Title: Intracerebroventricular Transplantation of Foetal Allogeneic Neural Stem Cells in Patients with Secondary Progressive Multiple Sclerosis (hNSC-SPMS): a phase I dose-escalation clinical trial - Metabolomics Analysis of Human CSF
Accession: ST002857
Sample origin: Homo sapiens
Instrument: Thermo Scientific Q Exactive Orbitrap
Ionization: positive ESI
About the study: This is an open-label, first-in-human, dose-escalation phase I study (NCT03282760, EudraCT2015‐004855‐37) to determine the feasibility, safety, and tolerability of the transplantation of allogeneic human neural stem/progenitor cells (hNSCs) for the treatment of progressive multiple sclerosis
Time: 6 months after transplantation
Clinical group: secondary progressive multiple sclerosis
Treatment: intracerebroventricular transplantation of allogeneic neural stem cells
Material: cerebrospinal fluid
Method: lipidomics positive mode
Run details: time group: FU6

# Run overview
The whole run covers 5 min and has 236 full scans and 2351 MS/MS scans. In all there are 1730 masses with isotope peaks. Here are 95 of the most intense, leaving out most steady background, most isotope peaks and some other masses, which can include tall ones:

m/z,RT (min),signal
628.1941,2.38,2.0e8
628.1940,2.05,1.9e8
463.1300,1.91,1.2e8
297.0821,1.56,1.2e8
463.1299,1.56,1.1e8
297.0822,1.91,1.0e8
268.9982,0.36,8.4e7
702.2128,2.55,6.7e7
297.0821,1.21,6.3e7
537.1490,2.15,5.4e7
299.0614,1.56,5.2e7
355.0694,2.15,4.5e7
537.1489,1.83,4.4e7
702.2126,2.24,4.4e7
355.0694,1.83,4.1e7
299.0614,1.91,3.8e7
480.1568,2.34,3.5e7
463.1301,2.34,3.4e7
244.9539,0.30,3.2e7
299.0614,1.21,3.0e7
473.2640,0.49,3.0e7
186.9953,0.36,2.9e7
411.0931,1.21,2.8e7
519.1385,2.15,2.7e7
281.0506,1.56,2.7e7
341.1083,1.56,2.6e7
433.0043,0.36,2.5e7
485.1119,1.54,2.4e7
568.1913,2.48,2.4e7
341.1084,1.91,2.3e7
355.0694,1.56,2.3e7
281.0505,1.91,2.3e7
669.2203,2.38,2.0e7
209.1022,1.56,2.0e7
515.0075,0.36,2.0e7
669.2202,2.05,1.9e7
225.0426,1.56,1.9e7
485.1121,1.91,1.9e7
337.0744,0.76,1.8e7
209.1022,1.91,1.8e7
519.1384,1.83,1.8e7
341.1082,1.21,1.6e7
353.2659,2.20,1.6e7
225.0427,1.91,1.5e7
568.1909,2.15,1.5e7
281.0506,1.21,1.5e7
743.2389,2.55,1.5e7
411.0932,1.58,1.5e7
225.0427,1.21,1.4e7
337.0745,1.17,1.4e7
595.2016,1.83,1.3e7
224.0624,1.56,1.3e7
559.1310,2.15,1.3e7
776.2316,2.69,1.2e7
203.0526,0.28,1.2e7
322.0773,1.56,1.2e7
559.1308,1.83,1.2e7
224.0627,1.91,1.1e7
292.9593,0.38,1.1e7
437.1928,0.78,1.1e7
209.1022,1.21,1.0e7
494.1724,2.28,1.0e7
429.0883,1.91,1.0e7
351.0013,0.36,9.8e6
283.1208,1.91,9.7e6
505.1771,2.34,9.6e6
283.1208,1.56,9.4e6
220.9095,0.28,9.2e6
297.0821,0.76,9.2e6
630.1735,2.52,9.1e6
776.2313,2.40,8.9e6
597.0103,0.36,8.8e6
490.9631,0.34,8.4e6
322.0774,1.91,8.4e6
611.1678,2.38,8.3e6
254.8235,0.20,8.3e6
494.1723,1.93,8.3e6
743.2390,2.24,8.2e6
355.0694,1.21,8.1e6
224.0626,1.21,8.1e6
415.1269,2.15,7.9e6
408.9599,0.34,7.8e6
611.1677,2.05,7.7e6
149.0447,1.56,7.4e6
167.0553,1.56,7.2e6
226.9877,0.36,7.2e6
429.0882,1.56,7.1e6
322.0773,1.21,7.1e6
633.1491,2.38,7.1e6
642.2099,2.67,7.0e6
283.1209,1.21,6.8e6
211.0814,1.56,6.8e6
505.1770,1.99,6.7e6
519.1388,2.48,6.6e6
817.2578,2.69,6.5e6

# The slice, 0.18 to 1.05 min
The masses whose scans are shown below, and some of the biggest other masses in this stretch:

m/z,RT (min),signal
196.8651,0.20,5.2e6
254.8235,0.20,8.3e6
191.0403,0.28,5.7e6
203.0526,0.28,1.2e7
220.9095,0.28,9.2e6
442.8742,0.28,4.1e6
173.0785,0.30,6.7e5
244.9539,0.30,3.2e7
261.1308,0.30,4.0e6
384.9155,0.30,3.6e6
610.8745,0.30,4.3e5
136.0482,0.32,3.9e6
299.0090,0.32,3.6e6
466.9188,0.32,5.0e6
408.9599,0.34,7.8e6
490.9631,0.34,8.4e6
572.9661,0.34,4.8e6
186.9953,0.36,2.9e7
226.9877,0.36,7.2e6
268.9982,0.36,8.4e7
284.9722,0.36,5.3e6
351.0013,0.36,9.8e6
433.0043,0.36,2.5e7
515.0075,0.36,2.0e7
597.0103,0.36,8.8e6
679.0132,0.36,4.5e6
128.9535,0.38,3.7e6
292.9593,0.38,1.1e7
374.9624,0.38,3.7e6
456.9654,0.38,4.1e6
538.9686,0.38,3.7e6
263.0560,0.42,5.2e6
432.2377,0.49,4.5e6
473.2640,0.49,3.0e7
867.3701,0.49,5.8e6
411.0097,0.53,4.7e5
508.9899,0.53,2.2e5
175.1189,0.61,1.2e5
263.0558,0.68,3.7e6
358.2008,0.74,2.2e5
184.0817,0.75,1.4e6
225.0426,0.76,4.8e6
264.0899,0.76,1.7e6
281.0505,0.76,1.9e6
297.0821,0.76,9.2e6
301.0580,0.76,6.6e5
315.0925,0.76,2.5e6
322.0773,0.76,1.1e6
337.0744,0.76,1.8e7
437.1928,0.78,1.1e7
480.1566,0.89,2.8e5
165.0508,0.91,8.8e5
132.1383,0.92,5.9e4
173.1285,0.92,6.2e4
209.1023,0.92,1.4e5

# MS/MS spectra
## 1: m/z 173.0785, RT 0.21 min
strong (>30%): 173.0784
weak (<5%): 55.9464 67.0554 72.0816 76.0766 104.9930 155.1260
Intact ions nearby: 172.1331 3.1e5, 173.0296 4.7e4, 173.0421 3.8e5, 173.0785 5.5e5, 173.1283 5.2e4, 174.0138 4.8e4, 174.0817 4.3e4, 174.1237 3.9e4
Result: No confident formula. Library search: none. The spectrum may be mixed.

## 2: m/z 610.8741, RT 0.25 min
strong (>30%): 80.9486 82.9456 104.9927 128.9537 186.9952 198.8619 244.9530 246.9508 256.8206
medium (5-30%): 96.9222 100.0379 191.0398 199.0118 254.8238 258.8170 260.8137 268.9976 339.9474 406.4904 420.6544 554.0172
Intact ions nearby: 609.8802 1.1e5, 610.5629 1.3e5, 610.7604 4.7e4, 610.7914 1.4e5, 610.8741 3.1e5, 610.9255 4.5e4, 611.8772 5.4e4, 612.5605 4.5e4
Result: Reads as inorganic or metal-containing ion. (p = 0.80) The spectrum may be mixed.

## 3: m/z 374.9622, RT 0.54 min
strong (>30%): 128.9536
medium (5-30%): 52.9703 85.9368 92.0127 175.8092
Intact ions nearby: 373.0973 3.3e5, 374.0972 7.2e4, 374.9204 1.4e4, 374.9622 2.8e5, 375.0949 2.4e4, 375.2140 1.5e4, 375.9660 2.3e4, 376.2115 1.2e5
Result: Reads as inorganic or metal-containing ion. (p = 0.65)

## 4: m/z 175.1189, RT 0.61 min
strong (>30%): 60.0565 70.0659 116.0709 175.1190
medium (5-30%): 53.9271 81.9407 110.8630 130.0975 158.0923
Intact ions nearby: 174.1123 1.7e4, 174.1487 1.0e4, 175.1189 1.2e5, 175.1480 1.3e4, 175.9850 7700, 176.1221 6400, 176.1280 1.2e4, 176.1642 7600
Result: [M+H]+, C6H14N4O2, N=C(N)NCCCC(N)C(=O)O, Arginine [level 2]. Belongs to Organic acids and derivatives / Carboxylic acids and derivatives.
Fragment ions:
  175.1190 C6H15N4O2+ (precursor)
  158.0923 C6H12N3O2+ (NH3 lost)
  130.0975 C5H12N3O+ (CH3NO lost)
  116.0709 C5H10NO2+ (piece *CCCC(N)C(=O)O)
  70.0659 C4H8N+

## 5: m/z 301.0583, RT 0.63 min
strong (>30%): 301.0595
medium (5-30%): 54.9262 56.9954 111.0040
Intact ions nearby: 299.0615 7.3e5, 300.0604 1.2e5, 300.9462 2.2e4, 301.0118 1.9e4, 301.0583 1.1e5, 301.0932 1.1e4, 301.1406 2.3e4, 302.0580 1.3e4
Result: Best ion formula, uncertain: C12H16N2O3PS+. The selected precursor is its M+2 isotope peak.

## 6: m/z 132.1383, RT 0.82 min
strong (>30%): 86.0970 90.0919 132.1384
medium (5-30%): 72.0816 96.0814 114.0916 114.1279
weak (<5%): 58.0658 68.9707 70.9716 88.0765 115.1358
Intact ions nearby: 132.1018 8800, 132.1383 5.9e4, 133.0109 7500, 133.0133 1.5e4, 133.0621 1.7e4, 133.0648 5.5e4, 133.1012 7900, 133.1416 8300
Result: Composition C7H18NO+; not identified further. (p = 1.00). Likely class: Organonitrogen compounds.
Fragment ions:
  132.1384 C7H18NO+ (precursor)
  114.1279 C7H16N+ (H2O lost)
  90.0919 C4H12NO+ (C3H6 lost)
  88.0765 C4H10NO+ (C3H8 lost)
  86.0970 C5H12N+ (C2H6O lost)
  72.0816 C4H10N+ (C3H8O lost)
  58.0658 C3H8N+ (C4H10O lost)

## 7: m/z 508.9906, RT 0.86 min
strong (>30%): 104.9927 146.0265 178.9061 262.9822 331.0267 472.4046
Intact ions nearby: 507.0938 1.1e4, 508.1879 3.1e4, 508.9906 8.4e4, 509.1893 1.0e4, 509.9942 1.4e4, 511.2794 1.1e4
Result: Reads as inorganic or metal-containing ion. This scan alone may not settle the call. (p = 0.78)

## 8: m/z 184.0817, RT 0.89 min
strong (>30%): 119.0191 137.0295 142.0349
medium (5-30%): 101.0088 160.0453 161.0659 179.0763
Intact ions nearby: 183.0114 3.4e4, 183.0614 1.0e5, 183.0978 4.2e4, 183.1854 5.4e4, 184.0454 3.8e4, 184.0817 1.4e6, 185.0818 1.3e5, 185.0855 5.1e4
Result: Reads as magnesium adduct ion (MgC7H14NO3+). (p = 0.67)

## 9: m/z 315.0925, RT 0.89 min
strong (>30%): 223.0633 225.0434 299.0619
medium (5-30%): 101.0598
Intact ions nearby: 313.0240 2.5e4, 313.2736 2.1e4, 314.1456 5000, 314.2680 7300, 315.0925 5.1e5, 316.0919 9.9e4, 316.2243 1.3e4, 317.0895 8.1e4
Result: Reads as siloxane background ion. (p = 0.95)

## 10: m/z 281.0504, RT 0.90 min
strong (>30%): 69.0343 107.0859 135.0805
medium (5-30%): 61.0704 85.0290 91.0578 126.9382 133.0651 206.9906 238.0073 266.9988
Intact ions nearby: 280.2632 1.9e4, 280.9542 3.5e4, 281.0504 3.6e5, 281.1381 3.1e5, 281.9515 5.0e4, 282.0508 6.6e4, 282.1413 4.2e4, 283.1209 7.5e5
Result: Reads as siloxane background ion. This scan alone may not settle the call. (p = 0.93) The spectrum may be mixed.

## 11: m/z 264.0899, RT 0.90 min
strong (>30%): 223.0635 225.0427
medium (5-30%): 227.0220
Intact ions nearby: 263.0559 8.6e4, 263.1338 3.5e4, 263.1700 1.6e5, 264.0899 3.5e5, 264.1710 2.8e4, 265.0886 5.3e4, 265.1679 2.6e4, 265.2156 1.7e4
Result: Reads as siloxane background ion. (p = 0.95)

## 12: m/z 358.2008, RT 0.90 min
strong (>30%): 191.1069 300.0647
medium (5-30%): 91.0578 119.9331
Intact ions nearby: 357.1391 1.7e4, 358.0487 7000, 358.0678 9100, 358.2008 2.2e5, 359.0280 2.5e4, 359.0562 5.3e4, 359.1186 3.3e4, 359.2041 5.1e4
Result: Best ion formula, uncertain: C21H28NO4+. (p = 0.83).
Fragment ions:
  191.1069 C12H15O2+

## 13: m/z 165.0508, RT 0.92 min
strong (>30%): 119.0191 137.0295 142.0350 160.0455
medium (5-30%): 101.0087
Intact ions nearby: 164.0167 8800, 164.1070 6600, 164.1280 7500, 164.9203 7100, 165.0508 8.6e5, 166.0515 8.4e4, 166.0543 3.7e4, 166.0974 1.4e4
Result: Reads as magnesium adduct ion (MgC6H9N2O2+). (p = 0.94)

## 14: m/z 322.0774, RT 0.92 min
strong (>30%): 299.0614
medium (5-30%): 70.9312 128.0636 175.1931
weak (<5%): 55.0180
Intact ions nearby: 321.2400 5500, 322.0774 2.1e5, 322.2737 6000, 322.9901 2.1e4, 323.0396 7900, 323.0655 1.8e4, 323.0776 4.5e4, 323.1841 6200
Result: Reads as siloxane background ion. This scan alone may not settle the call. (p = 0.93)

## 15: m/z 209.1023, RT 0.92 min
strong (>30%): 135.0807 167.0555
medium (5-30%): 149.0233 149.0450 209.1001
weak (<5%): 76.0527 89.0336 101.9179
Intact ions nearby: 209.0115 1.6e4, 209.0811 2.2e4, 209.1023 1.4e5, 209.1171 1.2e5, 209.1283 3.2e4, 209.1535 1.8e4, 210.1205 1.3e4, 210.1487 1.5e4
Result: Best ion formula, uncertain: C8H17O6+. (p = 0.56) The spectrum may be mixed.
Possible structures for C8H16O6 [M+H]+ (probability):
  propan-2-yl (2S,3R,4R)-2,3,4,5-tetrahydroxypentanoate, CC(C)OC(=O)C(O)C(O)C(O)CO 0.19
  not listed 0.81
Fragment ions:
  167.0555 C5H11O6+ (C3H6 lost)
  149.0450 C5H9O5+ (C3H8O lost)

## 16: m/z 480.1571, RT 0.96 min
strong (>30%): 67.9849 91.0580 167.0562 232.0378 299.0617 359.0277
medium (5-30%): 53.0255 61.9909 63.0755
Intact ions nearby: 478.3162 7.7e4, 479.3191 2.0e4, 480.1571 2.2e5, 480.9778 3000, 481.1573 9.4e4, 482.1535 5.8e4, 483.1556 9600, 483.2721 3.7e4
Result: Reads as siloxane background ion. (p = 0.95)

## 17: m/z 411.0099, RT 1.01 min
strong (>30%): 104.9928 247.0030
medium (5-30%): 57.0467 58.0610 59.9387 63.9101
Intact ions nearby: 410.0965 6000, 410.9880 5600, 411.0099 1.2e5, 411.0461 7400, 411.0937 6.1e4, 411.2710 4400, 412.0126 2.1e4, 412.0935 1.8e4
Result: Tentative formulas, best first: C10H13N4O10P2+ 0.26. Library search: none.

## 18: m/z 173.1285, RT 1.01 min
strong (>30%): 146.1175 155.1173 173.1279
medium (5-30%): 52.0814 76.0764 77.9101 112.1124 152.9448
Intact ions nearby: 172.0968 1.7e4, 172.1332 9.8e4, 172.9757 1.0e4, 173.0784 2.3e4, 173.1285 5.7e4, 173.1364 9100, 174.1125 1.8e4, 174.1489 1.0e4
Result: Best ion formula, uncertain: C8H17N2O2+. The spectrum may be mixed.

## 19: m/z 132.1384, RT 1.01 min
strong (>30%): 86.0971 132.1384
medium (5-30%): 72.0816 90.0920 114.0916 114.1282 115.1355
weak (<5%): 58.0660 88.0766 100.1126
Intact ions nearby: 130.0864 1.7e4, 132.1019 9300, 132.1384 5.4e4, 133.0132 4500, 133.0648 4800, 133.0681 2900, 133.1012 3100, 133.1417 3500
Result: C7H18NO+; most likely C7H17NO as [M+H]+. No structure assigned. (p = 0.79). Likely class: Organonitrogen compounds.
Possible structures for C7H17NO [M+H]+ (probability):
  N-methyl-N-propylpropan-1-amine oxide, CCC[N+](C)([O-])CCC (in silico) 0.13
  not listed 0.87
Fragment ions:
  132.1384 C7H18NO+ (precursor)
  114.1282 C7H16N+ (H2O lost)
  100.1126 C6H14N+ (CH4O lost)
  90.0920 C4H12NO+ (C3H6 lost)
  88.0766 C4H10NO+ (C3H8 lost)
  86.0971 C5H12N+ (C2H6O lost)
  72.0816 C4H10N+ (C3H8O lost)
  58.0660 C3H8N+ (C4H10O lost)

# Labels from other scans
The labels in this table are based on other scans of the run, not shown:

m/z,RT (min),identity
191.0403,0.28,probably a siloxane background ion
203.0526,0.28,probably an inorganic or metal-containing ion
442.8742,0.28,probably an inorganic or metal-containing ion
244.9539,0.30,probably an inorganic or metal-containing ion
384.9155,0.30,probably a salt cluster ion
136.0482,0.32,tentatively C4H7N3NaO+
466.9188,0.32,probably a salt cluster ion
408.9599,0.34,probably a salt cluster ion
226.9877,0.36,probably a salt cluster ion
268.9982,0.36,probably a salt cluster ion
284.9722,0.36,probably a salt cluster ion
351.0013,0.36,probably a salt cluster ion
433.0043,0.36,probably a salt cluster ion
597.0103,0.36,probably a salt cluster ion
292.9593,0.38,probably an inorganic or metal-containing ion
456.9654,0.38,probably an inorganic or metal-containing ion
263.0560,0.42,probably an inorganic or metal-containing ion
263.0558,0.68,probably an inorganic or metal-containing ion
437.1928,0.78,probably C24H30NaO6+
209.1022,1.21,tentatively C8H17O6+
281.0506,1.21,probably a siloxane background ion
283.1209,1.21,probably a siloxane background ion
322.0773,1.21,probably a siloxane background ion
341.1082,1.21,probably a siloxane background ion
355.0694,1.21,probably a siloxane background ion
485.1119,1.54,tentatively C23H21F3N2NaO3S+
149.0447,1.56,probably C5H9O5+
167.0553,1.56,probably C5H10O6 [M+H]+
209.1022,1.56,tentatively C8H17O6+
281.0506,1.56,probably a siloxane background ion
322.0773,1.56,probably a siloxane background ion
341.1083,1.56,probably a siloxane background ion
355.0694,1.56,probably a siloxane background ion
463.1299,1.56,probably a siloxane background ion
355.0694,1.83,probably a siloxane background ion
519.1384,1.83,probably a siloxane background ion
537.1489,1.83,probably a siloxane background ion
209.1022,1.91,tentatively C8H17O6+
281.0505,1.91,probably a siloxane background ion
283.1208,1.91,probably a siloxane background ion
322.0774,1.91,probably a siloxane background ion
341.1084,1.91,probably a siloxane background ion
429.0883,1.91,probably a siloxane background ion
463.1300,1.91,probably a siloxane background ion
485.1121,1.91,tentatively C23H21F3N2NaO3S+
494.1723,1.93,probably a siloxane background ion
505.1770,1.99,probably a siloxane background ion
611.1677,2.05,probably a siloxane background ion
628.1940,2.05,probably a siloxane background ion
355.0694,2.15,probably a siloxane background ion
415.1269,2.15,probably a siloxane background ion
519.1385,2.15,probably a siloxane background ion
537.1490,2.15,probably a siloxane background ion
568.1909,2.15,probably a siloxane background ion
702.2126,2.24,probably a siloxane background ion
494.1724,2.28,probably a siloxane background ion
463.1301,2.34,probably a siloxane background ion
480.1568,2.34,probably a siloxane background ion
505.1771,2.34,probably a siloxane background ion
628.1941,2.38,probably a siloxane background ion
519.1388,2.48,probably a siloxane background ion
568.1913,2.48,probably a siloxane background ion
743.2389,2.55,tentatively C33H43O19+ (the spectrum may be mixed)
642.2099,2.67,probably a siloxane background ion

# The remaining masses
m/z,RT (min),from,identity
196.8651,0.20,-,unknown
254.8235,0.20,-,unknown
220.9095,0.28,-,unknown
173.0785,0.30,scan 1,unknown
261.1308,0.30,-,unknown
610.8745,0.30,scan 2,probably an inorganic or metal-containing ion
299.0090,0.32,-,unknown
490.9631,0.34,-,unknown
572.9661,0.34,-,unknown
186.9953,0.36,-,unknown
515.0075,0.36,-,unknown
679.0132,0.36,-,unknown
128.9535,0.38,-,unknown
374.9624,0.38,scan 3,probably an inorganic or metal-containing ion
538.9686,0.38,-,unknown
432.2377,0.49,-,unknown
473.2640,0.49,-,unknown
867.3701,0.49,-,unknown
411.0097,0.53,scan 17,unknown
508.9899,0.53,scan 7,probably an inorganic or metal-containing ion
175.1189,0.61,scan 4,"putatively Arginine, C6H14N4O2 [M+H]+"
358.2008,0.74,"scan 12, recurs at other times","tentatively C21H28NO4+ (perhaps background, or a peak's tail)"
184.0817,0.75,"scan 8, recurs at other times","probably a magnesium adduct ion (perhaps background, or a peak's tail)"
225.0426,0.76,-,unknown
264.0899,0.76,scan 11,probably a siloxane background ion
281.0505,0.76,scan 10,probably a siloxane background ion
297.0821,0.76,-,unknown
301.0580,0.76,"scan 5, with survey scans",probably an isotope peak of 299.0613
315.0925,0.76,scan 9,probably a siloxane background ion
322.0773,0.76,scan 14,probably a siloxane background ion
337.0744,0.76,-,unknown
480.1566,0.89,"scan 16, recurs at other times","probably a siloxane background ion (perhaps background, or a peak's tail)"
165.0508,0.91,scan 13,probably a magnesium adduct ion
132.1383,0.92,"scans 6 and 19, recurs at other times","probably C7H17NO [M+H]+ (perhaps background, or a peak's tail)"
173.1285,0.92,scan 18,tentatively C8H17N2O2+ (the spectrum may be mixed)
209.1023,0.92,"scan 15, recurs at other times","tentatively C8H17O6+ (the spectrum may be mixed) (perhaps background, or a peak's tail)"
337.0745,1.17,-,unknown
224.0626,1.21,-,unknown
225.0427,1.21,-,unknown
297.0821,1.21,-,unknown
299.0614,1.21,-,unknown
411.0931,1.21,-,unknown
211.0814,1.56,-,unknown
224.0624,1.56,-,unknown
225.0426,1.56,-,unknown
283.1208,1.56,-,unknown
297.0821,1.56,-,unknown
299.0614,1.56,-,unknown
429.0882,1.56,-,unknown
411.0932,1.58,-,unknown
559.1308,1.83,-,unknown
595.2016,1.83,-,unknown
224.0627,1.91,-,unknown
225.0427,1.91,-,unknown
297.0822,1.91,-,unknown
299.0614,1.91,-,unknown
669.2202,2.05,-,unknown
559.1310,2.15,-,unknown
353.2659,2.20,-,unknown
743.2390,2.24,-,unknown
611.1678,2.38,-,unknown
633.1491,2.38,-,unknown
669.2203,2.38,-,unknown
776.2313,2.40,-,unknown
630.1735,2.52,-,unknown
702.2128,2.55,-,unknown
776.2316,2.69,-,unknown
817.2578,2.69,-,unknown